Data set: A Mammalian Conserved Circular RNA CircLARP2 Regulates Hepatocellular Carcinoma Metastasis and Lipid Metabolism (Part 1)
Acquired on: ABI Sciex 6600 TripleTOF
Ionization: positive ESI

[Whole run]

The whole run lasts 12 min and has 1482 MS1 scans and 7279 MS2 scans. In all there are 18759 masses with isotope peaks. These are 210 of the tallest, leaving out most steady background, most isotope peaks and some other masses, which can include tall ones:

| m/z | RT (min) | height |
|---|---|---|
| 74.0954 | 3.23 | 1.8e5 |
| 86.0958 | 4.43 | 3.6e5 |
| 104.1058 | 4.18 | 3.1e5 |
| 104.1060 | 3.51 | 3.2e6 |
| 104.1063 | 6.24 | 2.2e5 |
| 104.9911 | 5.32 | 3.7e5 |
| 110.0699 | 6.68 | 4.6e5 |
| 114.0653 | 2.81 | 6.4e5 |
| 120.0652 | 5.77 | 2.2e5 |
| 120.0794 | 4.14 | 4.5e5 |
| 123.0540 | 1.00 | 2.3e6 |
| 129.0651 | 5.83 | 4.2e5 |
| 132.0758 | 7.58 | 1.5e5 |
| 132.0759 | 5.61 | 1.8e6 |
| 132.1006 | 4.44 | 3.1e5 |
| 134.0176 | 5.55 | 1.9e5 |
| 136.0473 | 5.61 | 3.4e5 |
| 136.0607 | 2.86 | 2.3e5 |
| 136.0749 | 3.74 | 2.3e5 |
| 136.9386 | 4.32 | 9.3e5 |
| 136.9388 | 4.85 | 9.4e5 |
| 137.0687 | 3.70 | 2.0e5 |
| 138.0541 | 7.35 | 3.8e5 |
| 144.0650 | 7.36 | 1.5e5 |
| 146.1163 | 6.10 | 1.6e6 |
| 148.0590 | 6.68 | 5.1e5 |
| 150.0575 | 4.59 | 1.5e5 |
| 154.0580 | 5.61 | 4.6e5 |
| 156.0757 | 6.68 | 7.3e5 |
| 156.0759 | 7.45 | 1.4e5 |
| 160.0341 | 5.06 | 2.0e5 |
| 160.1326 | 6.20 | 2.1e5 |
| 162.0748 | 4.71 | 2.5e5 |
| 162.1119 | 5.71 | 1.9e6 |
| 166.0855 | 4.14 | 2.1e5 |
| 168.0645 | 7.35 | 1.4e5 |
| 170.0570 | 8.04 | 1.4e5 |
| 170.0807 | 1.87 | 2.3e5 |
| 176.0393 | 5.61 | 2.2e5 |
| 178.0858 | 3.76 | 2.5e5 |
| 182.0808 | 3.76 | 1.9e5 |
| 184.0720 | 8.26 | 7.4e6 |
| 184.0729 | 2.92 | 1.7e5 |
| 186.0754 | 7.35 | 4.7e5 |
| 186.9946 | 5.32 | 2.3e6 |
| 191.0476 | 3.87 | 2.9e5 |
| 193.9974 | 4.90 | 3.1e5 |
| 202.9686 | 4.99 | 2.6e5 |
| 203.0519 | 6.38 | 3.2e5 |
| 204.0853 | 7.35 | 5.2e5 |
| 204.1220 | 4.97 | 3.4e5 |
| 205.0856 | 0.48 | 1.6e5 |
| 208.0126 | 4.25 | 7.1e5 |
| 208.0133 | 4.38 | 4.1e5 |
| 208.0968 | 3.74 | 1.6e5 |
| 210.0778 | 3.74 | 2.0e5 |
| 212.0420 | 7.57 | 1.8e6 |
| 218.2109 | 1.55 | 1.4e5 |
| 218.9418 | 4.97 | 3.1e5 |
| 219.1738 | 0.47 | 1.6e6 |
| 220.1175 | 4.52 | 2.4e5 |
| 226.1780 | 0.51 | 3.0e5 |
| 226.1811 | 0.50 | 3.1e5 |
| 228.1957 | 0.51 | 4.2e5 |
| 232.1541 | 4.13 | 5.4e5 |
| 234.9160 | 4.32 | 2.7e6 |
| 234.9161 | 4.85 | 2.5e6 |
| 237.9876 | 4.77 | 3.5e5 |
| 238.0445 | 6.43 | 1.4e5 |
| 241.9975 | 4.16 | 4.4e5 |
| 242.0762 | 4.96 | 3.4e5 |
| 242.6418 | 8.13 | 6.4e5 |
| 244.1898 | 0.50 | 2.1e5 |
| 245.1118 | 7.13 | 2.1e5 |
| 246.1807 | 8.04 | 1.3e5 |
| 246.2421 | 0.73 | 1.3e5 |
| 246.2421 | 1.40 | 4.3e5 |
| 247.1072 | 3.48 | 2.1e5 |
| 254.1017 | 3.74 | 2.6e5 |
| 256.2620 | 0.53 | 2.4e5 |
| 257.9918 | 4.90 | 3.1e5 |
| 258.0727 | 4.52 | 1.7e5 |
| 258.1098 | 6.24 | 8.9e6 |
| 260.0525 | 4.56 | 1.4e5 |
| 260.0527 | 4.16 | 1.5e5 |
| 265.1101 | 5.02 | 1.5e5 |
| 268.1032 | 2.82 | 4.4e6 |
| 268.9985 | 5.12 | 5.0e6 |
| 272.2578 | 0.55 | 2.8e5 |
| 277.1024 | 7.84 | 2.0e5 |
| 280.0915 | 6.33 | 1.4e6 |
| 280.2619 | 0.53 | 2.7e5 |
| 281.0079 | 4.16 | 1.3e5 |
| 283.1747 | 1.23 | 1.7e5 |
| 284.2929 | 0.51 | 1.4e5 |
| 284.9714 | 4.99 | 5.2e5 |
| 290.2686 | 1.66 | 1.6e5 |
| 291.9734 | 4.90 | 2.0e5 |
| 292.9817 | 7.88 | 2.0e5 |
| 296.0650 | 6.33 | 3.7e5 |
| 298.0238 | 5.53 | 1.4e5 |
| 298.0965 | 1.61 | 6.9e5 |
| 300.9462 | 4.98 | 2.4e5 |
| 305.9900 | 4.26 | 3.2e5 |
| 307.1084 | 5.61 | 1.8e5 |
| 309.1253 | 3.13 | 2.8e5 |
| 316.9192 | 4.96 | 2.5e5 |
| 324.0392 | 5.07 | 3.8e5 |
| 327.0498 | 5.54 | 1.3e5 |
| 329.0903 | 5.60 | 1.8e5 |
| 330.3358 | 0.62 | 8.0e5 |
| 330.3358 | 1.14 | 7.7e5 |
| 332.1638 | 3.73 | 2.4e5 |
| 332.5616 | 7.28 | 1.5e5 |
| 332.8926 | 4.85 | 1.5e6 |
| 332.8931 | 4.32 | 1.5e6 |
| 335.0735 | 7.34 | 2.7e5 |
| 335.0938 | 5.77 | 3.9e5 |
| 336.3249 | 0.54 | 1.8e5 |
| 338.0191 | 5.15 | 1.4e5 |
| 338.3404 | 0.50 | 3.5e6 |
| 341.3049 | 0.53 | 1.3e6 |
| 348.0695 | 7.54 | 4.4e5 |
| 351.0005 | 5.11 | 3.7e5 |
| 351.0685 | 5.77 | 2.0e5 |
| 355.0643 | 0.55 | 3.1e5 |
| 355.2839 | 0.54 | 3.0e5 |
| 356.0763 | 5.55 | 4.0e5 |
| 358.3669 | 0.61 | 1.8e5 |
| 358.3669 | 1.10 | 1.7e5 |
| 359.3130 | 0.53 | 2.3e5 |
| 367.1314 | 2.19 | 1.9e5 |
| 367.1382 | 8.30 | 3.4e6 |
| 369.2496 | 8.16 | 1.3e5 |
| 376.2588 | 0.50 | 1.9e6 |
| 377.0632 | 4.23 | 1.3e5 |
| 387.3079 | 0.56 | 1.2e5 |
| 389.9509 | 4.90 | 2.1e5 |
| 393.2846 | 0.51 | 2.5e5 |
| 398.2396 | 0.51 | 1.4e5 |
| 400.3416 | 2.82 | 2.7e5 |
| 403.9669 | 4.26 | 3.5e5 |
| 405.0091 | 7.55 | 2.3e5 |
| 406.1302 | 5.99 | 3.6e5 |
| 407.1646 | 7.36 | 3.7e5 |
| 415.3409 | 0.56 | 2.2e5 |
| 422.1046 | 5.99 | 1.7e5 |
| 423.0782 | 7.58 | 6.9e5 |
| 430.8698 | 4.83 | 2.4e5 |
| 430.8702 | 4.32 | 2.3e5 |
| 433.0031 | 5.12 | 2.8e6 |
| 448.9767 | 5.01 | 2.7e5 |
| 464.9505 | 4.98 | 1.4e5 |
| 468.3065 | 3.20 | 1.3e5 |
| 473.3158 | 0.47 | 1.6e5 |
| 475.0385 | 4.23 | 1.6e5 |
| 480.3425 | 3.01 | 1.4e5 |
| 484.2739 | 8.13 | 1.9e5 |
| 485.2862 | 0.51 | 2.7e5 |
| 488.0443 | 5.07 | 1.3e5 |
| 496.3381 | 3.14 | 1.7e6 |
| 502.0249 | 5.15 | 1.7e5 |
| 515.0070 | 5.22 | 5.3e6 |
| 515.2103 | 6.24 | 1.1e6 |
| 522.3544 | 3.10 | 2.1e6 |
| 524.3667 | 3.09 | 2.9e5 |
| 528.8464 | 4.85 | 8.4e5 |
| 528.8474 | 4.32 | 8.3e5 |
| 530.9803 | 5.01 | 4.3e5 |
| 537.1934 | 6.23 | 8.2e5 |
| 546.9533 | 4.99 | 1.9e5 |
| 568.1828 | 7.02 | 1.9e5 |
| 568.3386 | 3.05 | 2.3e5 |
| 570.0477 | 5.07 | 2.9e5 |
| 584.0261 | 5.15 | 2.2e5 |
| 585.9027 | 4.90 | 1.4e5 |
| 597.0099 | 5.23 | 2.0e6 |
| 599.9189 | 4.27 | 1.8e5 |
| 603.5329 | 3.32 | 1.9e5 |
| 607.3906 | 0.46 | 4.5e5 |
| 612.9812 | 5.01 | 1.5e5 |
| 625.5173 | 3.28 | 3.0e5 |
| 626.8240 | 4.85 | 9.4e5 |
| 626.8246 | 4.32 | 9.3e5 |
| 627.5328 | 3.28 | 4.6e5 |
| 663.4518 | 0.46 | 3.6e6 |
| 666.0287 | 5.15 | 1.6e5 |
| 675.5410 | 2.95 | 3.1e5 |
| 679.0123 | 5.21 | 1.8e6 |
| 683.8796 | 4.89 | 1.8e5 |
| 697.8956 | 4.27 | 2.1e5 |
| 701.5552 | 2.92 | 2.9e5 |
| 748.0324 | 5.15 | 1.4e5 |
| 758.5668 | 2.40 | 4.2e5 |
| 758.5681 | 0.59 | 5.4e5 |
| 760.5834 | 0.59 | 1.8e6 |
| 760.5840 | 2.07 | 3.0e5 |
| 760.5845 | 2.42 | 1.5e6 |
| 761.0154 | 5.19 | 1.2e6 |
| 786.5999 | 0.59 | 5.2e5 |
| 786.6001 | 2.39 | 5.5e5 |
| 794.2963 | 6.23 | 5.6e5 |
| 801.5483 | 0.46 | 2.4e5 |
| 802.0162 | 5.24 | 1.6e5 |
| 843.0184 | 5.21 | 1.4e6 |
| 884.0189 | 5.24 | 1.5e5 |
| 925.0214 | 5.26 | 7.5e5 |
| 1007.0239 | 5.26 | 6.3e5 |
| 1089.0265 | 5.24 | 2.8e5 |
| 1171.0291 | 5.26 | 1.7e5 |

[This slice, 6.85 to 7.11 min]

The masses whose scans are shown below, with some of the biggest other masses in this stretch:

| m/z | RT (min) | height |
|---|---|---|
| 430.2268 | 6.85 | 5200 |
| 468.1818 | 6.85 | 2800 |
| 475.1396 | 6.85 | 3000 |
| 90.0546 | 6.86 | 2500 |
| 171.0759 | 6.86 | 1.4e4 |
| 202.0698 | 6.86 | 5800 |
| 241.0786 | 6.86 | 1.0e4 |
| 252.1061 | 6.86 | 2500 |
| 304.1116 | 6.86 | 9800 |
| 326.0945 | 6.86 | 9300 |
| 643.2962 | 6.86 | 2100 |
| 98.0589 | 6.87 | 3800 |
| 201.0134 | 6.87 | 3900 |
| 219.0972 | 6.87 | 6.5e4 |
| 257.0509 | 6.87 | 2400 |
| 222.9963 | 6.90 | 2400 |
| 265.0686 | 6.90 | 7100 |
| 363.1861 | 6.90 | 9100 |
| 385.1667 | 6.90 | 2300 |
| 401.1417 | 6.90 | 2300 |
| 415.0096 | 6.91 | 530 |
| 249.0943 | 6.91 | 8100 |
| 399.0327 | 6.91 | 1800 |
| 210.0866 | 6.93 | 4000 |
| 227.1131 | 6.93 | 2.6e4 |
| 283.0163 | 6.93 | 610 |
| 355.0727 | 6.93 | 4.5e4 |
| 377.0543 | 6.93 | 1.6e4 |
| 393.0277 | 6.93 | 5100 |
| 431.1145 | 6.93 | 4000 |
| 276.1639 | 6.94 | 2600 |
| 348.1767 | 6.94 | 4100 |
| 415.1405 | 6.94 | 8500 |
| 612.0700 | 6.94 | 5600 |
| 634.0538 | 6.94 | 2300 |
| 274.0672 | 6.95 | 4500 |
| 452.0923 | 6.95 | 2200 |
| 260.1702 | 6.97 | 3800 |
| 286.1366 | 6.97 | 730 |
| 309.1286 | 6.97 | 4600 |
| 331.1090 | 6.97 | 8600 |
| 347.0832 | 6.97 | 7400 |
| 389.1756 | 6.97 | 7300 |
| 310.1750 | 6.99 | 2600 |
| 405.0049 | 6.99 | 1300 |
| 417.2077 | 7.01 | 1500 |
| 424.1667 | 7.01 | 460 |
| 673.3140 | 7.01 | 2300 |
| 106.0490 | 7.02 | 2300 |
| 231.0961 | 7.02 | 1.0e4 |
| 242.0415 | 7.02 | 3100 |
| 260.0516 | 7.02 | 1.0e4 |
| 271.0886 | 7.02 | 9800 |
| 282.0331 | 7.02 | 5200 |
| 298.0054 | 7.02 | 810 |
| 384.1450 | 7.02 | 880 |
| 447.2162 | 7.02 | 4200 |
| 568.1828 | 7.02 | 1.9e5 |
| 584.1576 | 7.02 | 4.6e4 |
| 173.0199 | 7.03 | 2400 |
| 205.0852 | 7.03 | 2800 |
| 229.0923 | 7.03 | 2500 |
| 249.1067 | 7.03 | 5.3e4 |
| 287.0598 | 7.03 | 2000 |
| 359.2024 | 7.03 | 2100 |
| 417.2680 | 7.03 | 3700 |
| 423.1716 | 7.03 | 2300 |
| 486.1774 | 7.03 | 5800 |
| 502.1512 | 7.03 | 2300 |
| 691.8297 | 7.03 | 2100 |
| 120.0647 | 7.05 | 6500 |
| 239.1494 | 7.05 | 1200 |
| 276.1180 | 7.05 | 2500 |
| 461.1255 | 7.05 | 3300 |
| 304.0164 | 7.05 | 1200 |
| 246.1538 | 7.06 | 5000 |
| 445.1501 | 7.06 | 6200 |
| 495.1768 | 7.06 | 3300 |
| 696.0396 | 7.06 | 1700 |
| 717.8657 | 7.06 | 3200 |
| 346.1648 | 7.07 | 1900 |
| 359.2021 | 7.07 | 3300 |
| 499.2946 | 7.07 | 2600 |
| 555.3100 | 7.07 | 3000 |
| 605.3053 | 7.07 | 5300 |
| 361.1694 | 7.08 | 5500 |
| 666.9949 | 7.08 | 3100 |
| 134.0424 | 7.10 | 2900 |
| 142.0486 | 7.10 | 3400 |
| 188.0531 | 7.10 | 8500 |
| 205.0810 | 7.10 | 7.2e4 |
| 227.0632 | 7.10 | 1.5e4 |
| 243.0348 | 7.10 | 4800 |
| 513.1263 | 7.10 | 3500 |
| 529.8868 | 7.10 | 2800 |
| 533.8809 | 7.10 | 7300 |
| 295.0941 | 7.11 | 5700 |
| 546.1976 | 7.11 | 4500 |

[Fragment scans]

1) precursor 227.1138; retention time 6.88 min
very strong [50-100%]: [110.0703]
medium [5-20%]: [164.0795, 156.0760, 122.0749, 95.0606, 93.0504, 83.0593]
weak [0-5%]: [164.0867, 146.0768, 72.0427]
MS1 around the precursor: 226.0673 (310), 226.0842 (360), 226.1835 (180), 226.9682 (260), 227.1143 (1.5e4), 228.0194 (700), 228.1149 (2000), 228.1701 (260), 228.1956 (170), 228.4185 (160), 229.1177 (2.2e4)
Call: C9H14N4O3, seen as [M+H]+. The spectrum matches Carnosine, NCCC(=O)NC(Cc1c[nH]cn1)C(=O)O (MSI level 2). Compound class: Peptidomimetics.
Peak formulas, by exact mass: m/z 83.0593 C4H7N2+ | m/z 95.0606 C5H7N2+ | m/z 110.0703 C5H8N3+ histidine immonium | m/z 156.0760 C6H10N3O2+ loss of C3H5NO

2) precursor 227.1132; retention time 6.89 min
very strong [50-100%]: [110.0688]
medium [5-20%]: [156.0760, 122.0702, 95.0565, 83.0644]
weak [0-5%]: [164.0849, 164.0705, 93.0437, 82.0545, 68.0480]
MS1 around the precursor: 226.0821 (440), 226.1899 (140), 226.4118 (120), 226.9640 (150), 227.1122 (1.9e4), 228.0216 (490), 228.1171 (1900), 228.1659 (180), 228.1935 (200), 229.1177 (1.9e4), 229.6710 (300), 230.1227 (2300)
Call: Composition C9H15N4O3+; not identified further. A better scan would help confirm this.

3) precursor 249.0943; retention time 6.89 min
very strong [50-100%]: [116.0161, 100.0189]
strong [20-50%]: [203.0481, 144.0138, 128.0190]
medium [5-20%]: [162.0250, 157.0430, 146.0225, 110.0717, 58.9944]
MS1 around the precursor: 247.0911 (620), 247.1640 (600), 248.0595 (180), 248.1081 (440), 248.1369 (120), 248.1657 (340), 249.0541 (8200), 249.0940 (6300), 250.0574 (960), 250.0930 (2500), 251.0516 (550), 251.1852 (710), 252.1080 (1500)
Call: Elutes with scan 1, and the two masses fit one molecule, C9H14N4O3, as [M+H]+ there and [M+Na]+ here. So this ion is probably C9H14N4NaO3+.

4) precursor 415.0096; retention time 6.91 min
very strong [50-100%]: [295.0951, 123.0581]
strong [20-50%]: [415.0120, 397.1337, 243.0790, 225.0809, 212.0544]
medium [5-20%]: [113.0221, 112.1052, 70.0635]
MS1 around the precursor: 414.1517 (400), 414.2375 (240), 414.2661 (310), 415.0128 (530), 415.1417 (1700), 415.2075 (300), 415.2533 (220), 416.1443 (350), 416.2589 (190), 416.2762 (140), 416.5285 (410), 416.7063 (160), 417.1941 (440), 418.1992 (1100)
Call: Tentative composition C10H17KN4NaO6S2+. Another ion of the same compound would help confirm this. Confidence 0.66. The spectrum may be mixed.
Peak formulas, by exact mass: m/z 243.0790 C8H16N2NaO3S+ | m/z 415.0120 C10H17KN4NaO6S2+ precursor

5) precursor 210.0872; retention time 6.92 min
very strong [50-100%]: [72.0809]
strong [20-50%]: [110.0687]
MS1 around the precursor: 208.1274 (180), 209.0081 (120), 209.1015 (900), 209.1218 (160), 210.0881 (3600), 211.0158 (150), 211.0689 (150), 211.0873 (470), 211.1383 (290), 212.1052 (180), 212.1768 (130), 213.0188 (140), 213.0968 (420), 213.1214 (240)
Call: Composition C9H12N3O3+; not identified further. Another ion of the same compound would help confirm this.

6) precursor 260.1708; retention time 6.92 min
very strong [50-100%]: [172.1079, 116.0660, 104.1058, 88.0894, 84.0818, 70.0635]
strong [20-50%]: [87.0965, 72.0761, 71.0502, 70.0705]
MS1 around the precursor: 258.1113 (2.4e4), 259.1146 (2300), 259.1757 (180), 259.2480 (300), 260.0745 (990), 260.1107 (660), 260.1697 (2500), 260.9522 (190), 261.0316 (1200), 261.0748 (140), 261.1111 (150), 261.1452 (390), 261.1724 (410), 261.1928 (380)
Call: Tentative composition C10H22N5O3+. This spectrum alone may not be enough to confirm it. Confidence 0.66.
Peak formulas, by exact mass: m/z 71.0502 C4H7O+ | m/z 84.0818 C5H10N+ | m/z 172.1079 C7H14N3O2+ loss of C3H8N2O
Ranked candidates for C10H21N5O3 [M+H]+: 0.14 CN(C)C(=N)NCCCC(N)C(=O)NCC(=O)O (in silico) | 0.86 none of these

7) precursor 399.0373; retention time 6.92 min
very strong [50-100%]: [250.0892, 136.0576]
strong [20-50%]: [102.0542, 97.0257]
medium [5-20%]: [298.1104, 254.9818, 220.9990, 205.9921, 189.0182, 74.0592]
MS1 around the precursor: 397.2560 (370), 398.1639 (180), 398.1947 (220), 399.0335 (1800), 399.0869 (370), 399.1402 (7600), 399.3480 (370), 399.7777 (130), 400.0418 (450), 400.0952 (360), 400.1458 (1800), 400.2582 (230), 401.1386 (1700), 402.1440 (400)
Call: Small ions: 102.0542 C4H8NO2+, 74.0592 C3H8NO+. The spectrum may be mixed.

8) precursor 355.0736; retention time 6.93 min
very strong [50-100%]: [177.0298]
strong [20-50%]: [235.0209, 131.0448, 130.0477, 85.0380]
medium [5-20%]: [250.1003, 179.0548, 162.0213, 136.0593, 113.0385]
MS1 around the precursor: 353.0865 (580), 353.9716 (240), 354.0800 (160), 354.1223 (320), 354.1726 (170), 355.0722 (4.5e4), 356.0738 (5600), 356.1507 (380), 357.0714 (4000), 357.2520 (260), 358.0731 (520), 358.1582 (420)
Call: [M+H]+ of C10H18N4O6S2; probably Cys-Gly disulfide, NC(CSSCC(N)C(=O)NCC(=O)O)C(=O)NCC(=O)O or a near isomer. Confidence 0.72. Class: Carboxylic acids and derivatives.
Peak formulas, by exact mass: m/z 131.0448 C4H7N2O3+ | m/z 136.0593 C4H10NO4+ | m/z 162.0213 C5H8NO3S+ | m/z 177.0298 C8H5N2O3+ | m/z 235.0209 C7H11N2O3S2+

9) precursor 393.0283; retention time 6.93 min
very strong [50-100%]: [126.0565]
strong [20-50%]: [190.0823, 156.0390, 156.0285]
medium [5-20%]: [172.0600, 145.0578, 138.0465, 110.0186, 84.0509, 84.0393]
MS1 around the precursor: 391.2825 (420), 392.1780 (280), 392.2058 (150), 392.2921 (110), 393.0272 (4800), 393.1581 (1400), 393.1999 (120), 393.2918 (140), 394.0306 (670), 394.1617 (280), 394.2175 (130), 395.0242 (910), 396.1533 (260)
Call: Comes out with scan 8, and the two masses fit one molecule, C10H18N4O6S2, as [M+H]+ there and [M+K]+ here. [M+K]+ of C10H18N4O6S2; a weak lead is Cys-Gly disulfide, NC(CSSCC(N)C(=O)NCC(=O)O)C(=O)NCC(=O)O or something close to it. Confidence 0.68. Class: Carboxylic acids and derivatives. Another ion of the same compound would help confirm this.
Peak formulas, by exact mass: m/z 156.0285 C6H6NO4+ | m/z 156.0390 C5H6N3O3+ | m/z 172.0600 C7H10NO4+ | m/z 190.0823 C6H12N3O4+

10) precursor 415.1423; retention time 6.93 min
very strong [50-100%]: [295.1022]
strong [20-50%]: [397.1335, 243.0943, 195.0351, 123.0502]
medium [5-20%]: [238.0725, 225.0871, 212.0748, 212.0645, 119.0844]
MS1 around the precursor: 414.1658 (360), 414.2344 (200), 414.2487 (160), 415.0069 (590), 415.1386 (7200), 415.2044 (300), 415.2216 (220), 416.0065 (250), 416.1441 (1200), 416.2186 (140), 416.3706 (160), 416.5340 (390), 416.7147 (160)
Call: Mass differences fit H2O to 397.1335, C8H13NO5 to 212.0645. Ranked ion formulas (unconfirmed): C20H23N4O4S+ 0.41; C16H23N4O9+ 0.09.

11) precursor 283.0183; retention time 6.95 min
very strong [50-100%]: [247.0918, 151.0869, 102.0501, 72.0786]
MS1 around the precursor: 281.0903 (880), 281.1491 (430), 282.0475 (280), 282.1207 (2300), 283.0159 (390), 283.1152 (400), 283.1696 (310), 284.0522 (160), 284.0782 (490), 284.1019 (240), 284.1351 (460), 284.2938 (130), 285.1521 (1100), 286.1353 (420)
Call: Tentative composition C6H13NaO9P+. Another ion of the same compound would help confirm this. Some main peaks are unassigned, so the spectrum may be mixed. The spectrum may be mixed.

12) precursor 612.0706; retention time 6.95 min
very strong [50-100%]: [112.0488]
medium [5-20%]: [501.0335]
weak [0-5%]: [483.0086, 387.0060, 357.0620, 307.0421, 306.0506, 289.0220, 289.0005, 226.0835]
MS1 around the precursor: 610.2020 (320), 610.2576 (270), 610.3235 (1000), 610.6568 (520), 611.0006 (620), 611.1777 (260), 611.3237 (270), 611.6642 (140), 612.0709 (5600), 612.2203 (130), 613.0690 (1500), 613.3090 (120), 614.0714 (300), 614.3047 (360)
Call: Tentative composition C18H24N5O15P2+. A better scan would help confirm this.

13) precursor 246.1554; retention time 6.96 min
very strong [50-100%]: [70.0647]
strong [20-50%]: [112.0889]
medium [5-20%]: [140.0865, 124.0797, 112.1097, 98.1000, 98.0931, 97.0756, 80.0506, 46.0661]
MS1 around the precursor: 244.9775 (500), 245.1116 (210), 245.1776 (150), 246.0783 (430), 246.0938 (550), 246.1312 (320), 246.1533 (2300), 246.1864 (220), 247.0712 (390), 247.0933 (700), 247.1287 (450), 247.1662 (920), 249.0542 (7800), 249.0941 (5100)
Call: Likely formula C9H19N5O3 ([M+H]+, ion C9H20N5O3+). Confidence 0.92. Class: Carboxylic acids and derivatives. A better scan would help confirm this.
Peak formulas, by exact mass: m/z 46.0661 C2H8N+ | m/z 70.0647 C4H8N+ | m/z 80.0506 C5H6N+ | m/z 97.0756 C5H9N2+
Ranked candidates for C9H19N5O3 [M+H]+: 0.38 Arginylalanine, CC(NC(=O)C(N)CCCNC(=N)N)C(=O)O | 0.04 alanylarginine, CC(N)C(=O)NC(CCCN=C(N)N)C(=O)O | 0.58 none of these

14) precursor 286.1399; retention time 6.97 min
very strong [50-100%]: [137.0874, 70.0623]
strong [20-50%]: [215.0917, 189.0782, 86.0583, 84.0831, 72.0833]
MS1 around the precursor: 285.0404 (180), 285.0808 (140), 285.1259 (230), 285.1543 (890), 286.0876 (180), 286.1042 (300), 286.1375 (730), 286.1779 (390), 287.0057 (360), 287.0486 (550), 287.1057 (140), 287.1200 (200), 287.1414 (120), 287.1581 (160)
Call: Tentative composition C12H20N3O5+. Another ion of the same compound would help confirm this. Some main peaks are unassigned, so the spectrum may be mixed. The spectrum may be mixed.

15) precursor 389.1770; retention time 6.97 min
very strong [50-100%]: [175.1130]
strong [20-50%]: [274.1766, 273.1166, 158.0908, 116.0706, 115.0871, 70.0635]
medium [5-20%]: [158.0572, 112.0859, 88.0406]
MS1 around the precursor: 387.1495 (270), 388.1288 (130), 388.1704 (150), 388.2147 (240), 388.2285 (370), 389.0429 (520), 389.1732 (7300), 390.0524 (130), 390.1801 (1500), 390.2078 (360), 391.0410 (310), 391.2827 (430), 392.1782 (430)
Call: Small ions: 116.0706 C5H10NO2+, 115.0871 C5H11N2O+, 88.0406 C3H6NO2+.

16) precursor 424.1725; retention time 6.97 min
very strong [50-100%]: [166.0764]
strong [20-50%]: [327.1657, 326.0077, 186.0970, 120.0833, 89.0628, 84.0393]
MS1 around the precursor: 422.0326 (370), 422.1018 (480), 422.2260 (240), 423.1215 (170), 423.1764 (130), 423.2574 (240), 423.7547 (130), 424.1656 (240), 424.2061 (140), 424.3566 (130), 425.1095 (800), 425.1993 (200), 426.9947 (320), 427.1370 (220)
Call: Tentative composition C19H26N3O8+. A better scan would help confirm this. Some main peaks are unassigned, so the spectrum may be mixed.

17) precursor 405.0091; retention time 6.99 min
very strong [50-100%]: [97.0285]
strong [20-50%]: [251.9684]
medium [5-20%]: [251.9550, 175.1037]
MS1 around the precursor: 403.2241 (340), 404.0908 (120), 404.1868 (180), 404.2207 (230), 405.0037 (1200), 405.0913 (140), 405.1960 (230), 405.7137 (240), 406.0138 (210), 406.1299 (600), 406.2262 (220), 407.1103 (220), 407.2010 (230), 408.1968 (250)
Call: Tentatively Uridine 5'-diphosphate, O=c1ccn(C2OC(COP(=O)(O)OP(=O)(O)O)C(O)C2O)c(=O)[nH]1 (C9H14N2O12P2, [M+H]+). Confidence 0.63. Class: Pyrimidine nucleotides.
Peak formulas, by exact mass: m/z 97.0285 C5H5O2+ | m/z 251.9550 C5H3NO9P+ | m/z 251.9684 C2H8NO9P2+
Ranked candidates for C9H14N2O12P2 [M+H]+: 0.63 Uridine 5'-diphosphate, O=c1ccn(C2OC(COP(=O)(O)OP(=O)(O)O)C(O)C2O)c(=O)[nH]1 | 0.08 O=c1ccn(C2OC(COP(=O)(O)O)C(OP(=O)(O)O)C2O)c(=O)[nH]1 | 0.03 O=c1cc(P(=O)(O)O)n(C2OC(COP(=O)(O)O)C(O)C2O)c(=O)[nH]1 | 0.26 none of these

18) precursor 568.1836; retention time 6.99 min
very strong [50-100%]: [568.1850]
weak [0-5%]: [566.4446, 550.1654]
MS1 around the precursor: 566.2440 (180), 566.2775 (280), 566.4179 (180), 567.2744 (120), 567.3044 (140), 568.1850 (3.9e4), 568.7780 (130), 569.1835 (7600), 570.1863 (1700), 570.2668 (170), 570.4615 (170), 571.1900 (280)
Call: Composition C20H35NNaO16+; not identified further. Another ion of the same compound would help confirm this.

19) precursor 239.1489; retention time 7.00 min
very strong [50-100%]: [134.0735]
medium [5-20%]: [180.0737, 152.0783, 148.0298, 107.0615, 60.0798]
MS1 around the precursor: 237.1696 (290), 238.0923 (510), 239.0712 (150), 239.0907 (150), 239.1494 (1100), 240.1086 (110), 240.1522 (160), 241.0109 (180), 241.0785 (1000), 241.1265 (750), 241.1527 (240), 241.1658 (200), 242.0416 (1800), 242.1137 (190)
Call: Tentative composition C11H19N4O2+. This spectrum alone may not be enough to confirm it. Confidence 0.65.
Peak formulas, by exact mass: m/z 60.0798 C3H10N+ | m/z 107.0615 C6H7N2+

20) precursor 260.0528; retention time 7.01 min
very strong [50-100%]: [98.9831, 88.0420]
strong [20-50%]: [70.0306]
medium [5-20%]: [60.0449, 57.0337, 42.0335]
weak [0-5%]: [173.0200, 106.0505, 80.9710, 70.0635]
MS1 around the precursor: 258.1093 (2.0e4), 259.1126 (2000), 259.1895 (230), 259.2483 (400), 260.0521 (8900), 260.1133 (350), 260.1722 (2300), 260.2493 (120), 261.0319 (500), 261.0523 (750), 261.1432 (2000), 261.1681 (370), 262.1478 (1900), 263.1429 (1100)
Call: Composition C6H15NO8P+; not identified further. Confidence 0.99. Class: Glycerophospholipids.
Peak formulas, by exact mass: m/z 42.0335 C2H4N+ | m/z 57.0337 C3H5O+ | m/z 60.0449 C2H6NO+ | m/z 98.9831 H4O4P+ | m/z 173.0200 C3H10O6P+ loss of C3H5NO2

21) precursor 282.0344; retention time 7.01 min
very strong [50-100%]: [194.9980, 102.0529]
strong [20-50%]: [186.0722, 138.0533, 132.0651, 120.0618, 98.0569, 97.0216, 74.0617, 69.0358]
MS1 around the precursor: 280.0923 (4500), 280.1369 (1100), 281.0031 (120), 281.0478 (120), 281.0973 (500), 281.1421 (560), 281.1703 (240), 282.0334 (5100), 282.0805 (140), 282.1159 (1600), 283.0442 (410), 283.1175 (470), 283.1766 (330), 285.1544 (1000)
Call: Elutes with scan 20, and the two masses fit one molecule, C6H14NO8P, as [M+H]+ there and [M+Na]+ here. The ion is then C6H14NNaO8P+.

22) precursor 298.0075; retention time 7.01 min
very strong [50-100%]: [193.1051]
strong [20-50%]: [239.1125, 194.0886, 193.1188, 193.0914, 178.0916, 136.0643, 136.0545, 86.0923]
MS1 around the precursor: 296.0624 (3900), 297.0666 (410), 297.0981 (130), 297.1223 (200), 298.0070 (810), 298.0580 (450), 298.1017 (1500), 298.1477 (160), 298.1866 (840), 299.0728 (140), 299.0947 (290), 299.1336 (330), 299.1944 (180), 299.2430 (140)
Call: Elutes with scan 20, and together they fit one molecule, C6H14NO8P, as [M+H]+ there and [M+K]+ here. So this ion is probably C6H14KNO8P+.

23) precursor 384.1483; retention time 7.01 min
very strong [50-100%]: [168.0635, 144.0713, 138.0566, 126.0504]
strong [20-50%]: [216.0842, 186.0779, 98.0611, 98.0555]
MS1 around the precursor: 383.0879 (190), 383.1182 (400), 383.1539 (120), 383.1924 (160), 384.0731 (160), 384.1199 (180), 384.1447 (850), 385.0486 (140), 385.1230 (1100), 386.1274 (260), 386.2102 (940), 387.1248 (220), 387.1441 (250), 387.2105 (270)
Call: Likely formula C14H25NO11 ([M+H]+, ion C14H26NO11+). Some main peaks are unassigned, so the spectrum may be mixed.

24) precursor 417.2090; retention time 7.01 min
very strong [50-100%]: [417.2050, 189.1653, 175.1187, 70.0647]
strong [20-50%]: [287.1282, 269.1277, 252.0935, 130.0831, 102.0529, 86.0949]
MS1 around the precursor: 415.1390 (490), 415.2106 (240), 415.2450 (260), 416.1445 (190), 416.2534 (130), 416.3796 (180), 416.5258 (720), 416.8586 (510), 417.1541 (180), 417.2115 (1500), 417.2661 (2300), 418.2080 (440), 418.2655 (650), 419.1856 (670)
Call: Small ions: 86.0949 C5H12N+, 70.0647 C4H8N+. Commonly read as 86.0949 (leucine or isoleucine immonium), 70.0647 (proline immonium), though other structures fit. The spectrum may be mixed.

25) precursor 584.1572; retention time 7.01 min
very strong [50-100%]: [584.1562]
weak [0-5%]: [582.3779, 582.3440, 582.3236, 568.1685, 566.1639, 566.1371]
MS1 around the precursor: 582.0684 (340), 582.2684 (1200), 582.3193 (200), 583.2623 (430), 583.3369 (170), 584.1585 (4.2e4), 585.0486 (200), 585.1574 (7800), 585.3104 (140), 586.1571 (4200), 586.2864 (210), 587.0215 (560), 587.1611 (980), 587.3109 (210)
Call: Composition C20H35KNO16+; not identified further. Another ion of the same compound would help confirm this.

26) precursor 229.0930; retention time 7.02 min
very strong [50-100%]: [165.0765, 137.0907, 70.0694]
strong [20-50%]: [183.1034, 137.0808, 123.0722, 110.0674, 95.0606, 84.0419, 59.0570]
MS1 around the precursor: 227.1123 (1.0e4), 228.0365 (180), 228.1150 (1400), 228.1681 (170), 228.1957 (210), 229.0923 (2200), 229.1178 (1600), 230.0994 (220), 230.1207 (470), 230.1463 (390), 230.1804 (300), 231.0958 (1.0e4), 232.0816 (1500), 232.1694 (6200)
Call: Mass differences fit CH2O2 + H2O to 165.0765. Small ions: 95.0606 C5H7N2+.

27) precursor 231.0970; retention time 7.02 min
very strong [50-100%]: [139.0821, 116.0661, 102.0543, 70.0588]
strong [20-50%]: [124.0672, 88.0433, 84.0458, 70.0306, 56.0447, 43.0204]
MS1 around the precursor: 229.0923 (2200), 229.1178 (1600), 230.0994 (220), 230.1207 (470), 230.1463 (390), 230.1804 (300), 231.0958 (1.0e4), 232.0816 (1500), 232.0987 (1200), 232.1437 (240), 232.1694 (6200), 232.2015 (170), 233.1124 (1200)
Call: Tentative composition C9H15N2O5+. A better scan would help confirm this. Some main peaks are unassigned, so the spectrum may be mixed.

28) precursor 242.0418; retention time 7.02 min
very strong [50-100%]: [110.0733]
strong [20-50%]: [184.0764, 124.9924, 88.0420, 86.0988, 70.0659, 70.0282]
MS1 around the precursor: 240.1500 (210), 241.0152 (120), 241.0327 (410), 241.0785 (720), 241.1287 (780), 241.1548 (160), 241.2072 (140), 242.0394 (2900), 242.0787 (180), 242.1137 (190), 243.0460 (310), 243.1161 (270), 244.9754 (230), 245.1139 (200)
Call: Composition C6H13NO7P+; not identified further. Another ion of the same compound would help confirm this. Confidence 0.95.
Peak formulas, by exact mass: m/z 70.0282 C3H4NO+ | m/z 70.0659 C4H8N+

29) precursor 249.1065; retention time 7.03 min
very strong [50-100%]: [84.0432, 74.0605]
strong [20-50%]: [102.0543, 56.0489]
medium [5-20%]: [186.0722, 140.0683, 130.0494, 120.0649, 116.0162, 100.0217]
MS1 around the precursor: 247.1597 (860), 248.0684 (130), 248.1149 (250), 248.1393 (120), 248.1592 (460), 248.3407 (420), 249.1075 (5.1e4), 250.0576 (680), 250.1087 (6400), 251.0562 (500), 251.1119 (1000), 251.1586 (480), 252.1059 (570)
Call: [M+H]+ of C9H16N2O6, probably gamma-glutamylthreonine, CC(O)C(NC(=O)CCC(N)C(=O)O)C(=O)O. Confidence 0.75. Class: Carboxylic acids and derivatives.
Peak formulas, by exact mass: m/z 56.0489 C3H6N+ | m/z 74.0605 C3H8NO+ | m/z 84.0432 C4H6NO+ | m/z 102.0543 C4H8NO2+ | m/z 120.0649 C4H10NO3+ | m/z 130.0494 C5H8NO3+
Ranked candidates for C9H16N2O6 [M+H]+: 0.75 gamma-glutamylthreonine, CC(O)C(NC(=O)CCC(N)C(=O)O)C(=O)O | 0.25 none of these

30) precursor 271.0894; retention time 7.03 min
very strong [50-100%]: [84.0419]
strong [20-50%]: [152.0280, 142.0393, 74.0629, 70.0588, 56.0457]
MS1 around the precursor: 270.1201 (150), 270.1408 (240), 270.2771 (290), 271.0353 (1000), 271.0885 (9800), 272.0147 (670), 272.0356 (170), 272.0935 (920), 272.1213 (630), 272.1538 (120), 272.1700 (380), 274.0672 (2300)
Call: Appears at about the same time as scan 29, and together they fit one molecule, C9H16N2O6, as [M+H]+ there and [M+Na]+ here. The ion is then C9H16N2NaO6+.

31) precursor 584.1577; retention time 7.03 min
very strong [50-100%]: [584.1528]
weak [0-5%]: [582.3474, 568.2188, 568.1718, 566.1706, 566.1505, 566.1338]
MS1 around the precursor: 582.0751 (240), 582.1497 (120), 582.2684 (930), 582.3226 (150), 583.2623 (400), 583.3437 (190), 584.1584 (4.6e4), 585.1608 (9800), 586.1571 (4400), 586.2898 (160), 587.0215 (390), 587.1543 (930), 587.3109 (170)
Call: Composition C20H35KNO16+; not identified further. Another ion of the same compound would help confirm this.

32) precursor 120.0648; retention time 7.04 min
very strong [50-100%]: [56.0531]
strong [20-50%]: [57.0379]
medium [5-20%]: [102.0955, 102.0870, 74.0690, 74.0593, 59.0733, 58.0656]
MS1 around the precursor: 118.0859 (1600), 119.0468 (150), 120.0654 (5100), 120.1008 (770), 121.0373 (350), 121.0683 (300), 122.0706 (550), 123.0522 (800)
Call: Elutes with scan 29, which has this ion among its fragments, so it may be a piece broken off in the ion source. From this scan alone: Tentative composition C4H10NO3+. This spectrum alone may not be enough to confirm it. Some main peaks are unassigned, so the spectrum may be mixed.

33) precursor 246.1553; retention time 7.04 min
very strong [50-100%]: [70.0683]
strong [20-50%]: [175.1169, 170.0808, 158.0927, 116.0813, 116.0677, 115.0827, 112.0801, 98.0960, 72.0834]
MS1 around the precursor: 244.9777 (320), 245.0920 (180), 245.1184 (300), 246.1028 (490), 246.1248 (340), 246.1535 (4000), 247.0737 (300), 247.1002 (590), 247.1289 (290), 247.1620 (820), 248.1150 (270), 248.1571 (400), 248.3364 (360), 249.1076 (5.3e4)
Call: Composition C9H20N5O3+; not identified further. A better scan would help confirm this. Some main peaks are unassigned, so the spectrum may be mixed.

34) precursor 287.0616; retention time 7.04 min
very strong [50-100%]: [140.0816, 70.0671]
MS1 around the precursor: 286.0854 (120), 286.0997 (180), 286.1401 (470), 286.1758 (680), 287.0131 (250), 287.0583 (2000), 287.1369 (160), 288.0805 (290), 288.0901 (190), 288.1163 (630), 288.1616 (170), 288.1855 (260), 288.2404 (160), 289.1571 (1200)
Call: Tentative composition C9H16KN2O6+. Another ion of the same compound would help confirm this. Confidence 0.72.

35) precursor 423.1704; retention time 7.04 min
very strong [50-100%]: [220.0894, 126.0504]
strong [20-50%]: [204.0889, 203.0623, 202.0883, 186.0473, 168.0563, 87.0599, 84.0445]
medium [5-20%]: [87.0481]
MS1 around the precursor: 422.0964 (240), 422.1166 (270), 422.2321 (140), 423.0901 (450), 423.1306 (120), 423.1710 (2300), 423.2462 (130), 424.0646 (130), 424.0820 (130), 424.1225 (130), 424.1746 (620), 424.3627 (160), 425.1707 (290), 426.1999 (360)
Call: Tentative composition C15H27N4O10+. Confidence 0.55.
Peak formulas, by exact mass: m/z 84.0445 C4H6NO+ | m/z 168.0563 C10H6N3+
Ranked candidates for C15H26N4O10 [M+H]+: 0.11 CC(=O)NC1C(NC(=O)CC(N)C(=O)NC(CO)C(=O)O)OC(CO)C(O)C1O (in silico) | 0.89 none of these

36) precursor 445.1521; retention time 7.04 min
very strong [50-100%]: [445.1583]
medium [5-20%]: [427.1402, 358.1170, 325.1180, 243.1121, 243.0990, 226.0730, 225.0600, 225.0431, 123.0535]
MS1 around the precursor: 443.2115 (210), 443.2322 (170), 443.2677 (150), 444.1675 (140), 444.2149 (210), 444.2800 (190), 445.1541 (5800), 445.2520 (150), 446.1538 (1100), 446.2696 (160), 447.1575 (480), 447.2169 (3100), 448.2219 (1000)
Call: Comes out with scan 35, and together they fit one molecule, C15H26N4O10, as [M+H]+ there and [M+Na]+ here. Going by this scan only: Mass differences fit H2O to 427.1402.

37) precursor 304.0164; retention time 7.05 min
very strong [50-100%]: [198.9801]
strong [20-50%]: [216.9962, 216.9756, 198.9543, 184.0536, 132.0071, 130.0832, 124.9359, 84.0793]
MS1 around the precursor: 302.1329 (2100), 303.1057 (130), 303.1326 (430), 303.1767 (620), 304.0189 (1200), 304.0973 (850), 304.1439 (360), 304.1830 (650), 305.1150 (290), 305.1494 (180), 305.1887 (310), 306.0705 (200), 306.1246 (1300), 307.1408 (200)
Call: Likely inorganic or metal-containing ion. A better scan would help confirm this. Confidence 0.78. The spectrum may be mixed.

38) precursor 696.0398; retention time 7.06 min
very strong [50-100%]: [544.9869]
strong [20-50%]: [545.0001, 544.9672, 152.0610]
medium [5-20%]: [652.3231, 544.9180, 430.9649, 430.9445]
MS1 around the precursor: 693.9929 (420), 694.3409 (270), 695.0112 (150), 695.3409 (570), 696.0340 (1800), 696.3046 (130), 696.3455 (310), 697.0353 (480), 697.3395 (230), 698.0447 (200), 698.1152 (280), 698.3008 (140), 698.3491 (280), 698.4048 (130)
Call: Likely inorganic or metal-containing ion. Confidence 0.65. The spectrum may be mixed.

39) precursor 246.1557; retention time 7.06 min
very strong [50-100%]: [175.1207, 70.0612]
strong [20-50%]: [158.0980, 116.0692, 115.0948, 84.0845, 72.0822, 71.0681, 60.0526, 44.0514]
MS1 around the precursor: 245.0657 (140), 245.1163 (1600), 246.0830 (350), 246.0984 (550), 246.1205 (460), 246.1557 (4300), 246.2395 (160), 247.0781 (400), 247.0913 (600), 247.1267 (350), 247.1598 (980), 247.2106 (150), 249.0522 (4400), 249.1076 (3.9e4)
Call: Composition C9H20N5O3+; not identified further. A better scan would help confirm this.

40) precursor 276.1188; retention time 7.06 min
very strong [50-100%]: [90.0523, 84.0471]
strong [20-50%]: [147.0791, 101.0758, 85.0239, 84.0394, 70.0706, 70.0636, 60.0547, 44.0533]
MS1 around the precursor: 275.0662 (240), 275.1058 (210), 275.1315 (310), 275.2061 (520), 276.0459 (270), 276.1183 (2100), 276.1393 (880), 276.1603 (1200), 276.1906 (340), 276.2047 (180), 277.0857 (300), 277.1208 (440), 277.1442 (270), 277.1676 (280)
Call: Composition C10H18N3O6+; not identified further. A better scan would help confirm this. The spectrum may be mixed.

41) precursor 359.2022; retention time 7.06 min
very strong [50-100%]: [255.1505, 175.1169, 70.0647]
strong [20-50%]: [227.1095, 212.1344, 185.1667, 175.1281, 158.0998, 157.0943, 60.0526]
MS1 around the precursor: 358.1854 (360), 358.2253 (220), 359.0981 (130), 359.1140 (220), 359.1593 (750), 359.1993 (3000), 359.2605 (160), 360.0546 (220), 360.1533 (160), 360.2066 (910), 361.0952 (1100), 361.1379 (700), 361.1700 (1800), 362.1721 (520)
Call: Small ions: 70.0647 C4H8N+. Commonly read as 70.0647 (proline immonium), though other structures fit.

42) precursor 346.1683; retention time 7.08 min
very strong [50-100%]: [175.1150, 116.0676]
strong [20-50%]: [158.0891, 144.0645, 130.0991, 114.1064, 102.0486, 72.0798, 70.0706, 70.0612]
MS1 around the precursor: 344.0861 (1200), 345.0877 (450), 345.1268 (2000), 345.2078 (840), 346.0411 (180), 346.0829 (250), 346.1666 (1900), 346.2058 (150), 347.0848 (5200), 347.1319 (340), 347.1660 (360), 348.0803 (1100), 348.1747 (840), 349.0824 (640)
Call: Small ions: 72.0798 C4H10N+.

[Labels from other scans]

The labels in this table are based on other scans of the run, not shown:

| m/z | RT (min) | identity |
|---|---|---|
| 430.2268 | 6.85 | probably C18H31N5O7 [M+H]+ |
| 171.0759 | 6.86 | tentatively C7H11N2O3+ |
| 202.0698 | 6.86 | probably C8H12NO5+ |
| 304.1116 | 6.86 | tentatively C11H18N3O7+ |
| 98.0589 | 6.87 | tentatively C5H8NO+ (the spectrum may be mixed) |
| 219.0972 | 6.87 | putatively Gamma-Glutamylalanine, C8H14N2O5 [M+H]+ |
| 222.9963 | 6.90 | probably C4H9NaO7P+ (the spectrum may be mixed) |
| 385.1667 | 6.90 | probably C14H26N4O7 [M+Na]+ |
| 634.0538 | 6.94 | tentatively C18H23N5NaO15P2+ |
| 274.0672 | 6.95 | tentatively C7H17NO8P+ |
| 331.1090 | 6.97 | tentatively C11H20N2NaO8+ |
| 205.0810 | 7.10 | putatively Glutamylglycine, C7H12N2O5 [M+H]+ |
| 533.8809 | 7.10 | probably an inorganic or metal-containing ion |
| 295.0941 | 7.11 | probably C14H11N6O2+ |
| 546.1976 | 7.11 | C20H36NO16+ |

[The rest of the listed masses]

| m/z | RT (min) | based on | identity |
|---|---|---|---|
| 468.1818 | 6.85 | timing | probably [M+K]+ of the molecule that gives 430.2268 (C18H31N5O7) |
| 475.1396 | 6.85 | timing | probably [2M+K]+ of the molecule that gives 219.0972 (putatively Gamma-Glutamylalanine) |
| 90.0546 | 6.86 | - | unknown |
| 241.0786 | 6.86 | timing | probably [M+Na]+ of the molecule that gives 219.0972 (putatively Gamma-Glutamylalanine) |
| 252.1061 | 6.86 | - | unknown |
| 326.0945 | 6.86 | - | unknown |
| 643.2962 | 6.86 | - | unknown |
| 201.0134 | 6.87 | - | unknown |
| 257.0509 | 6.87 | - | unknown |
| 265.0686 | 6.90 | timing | probably [M+K]+ of the molecule that gives 227.1131 (putatively Carnosine) |
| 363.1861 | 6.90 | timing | probably [M+H]+ of the molecule that gives 385.1667 (C14H26N4O7) |
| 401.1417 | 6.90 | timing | probably [M+K]+ of the molecule that gives 385.1667 (C14H26N4O7) |
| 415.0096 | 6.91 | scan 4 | tentatively C10H17KN4NaO6S2+ (the spectrum may be mixed) |
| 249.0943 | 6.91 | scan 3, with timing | probably [M+Na]+ of the molecule that gives 227.1131 (putatively Carnosine) |
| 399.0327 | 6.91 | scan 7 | unknown |
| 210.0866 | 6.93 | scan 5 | probably C9H12N3O3+ |
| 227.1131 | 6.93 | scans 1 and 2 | putatively Carnosine, C9H14N4O3 [M+H]+ |
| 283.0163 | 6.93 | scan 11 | tentatively C6H13NaO9P+ (the spectrum may be mixed) |
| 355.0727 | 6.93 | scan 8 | likely Cys-Gly disulfide or an isomer, C10H18N4O6S2 [M+H]+ |
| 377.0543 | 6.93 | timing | probably [M+Na]+ of the molecule that gives 355.0727 (likely Cys-Gly disulfide or an isomer) |
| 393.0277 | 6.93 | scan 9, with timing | probably [M+K]+ of the molecule that gives 355.0727 (likely Cys-Gly disulfide or an isomer) |
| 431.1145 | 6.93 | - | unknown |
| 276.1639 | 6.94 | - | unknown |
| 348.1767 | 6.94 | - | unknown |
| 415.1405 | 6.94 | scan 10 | unknown |
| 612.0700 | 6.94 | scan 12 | tentatively C18H24N5O15P2+ |
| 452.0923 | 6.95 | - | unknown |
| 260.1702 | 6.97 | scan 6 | tentatively C10H22N5O3+ |
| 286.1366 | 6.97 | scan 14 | tentatively C12H20N3O5+ (the spectrum may be mixed) |
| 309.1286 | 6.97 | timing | probably [M+H]+ of the molecule that gives 331.1090 (tentatively C11H20N2O8) |
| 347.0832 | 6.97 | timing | probably [M+K]+ of the molecule that gives 331.1090 (tentatively C11H20N2O8) |
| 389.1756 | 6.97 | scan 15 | unknown |
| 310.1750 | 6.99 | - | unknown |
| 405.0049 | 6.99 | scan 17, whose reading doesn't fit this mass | unknown |
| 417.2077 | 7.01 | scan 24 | unknown |
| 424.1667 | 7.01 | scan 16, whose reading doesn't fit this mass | unknown |
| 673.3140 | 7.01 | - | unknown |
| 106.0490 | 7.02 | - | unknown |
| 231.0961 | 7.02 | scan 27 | tentatively C9H15N2O5+ (the spectrum may be mixed) |
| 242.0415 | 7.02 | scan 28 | probably C6H13NO7P+ |
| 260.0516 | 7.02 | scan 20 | C6H15NO8P+, which with 282.0331 and 298.0054 fits [M+H]+ of C6H14NO8P |
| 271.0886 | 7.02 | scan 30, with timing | probably [M+Na]+ of the molecule that gives 249.1067 (likely gamma-glutamylthreonine) |
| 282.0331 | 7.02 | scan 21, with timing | probably [M+Na]+ of the molecule that gives 260.0516 (C6H14NO8P) |
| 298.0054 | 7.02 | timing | probably [M+K]+ of the molecule that gives 260.0516 (C6H14NO8P) |
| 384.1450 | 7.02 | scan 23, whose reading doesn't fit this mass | unknown |
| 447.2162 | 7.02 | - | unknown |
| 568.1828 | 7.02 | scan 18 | probably C20H35NNaO16+ |
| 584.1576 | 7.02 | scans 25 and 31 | probably C20H35KNO16+ |
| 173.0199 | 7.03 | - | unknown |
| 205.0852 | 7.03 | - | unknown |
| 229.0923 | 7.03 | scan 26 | unknown |
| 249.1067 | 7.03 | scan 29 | likely gamma-glutamylthreonine, C9H16N2O6 [M+H]+ |
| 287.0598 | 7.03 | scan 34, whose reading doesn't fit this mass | unknown |
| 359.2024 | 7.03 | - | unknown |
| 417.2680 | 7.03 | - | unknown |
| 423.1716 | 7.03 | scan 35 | tentatively C15H27N4O10+, which with 445.1501 and 461.1255 fits [M+H]+ of C15H26N4O10 |
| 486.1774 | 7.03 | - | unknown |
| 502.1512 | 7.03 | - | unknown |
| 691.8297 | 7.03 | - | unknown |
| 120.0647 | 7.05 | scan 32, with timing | C4H10NO3+, probably an in-source fragment of the molecule that gives 249.1067 (likely gamma-glutamylthreonine) |
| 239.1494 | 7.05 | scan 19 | tentatively C11H19N4O2+ |
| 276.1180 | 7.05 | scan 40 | probably C10H18N3O6+ (the spectrum may be mixed) |
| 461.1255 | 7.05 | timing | probably [M+K]+ of the molecule that gives 423.1716 (tentatively C15H26N4O10) |
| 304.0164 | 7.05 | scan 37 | probably an inorganic or metal-containing ion |
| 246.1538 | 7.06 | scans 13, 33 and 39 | probably C9H19N5O3 [M+H]+ |
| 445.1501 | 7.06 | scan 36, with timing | probably [M+Na]+ of the molecule that gives 423.1716 (tentatively C15H26N4O10) |
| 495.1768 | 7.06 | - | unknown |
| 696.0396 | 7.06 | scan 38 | probably an inorganic or metal-containing ion |
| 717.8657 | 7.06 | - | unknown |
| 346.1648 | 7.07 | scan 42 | unknown |
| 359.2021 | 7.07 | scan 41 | unknown |
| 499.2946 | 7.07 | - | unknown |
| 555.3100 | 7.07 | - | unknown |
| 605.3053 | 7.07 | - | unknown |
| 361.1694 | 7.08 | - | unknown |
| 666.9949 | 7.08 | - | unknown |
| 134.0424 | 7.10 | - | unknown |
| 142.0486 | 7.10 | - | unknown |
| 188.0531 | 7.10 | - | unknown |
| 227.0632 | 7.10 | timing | probably [M+Na]+ of the molecule that gives 205.0810 (putatively Glutamylglycine) |
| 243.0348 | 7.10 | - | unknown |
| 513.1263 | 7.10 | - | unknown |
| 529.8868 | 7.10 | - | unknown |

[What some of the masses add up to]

- At 6.85 min, 2 masses probably come from one molecule, C18H31N5O7: 430.2268 [M+H]+ and 468.1818 [M+K]+.
- At 6.87 min, 3 masses probably come from one molecule, putatively Gamma-Glutamylalanine (C8H14N2O5): 219.0972 [M+H]+, 241.0786 [M+Na]+ and 475.1396 [2M+K]+.
- At 6.90 min, 3 masses probably come from one molecule, C14H26N4O7: 385.1667 [M+Na]+, 363.1861 [M+H]+ and 401.1417 [M+K]+.
- At 6.93 min, 3 masses probably come from one molecule, likely Cys-Gly disulfide or an isomer (C10H18N4O6S2): 355.0727 [M+H]+, 377.0543 [M+Na]+ and 393.0277 [M+K]+.
- At 6.93 min, 3 masses probably come from one molecule, putatively Carnosine (C9H14N4O3): 227.1131 [M+H]+, 249.0943 [M+Na]+ and 265.0686 [M+K]+.
- At 6.97 min, 3 masses probably come from one molecule, C11H20N2O8: 331.1090 [M+Na]+, 309.1286 [M+H]+ and 347.0832 [M+K]+.
- At 7.02 min, 3 masses probably come from one molecule, C6H14NO8P: 260.0516 [M+H]+, 282.0331 [M+Na]+ and 298.0054 [M+K]+.
- At 7.03 min, 3 masses probably come from one molecule, likely gamma-glutamylthreonine (C9H16N2O6): 249.1067 [M+H]+, 271.0886 [M+Na]+ and 120.0647 fragment.
- At 7.03 min, 3 masses probably come from one molecule, C15H26N4O10: 423.1716 [M+H]+, 445.1501 [M+Na]+ and 461.1255 [M+K]+.
- At 7.10 min, 2 masses probably come from one molecule, putatively Glutamylglycine (C7H12N2O5): 205.0810 [M+H]+ and 227.0632 [M+Na]+.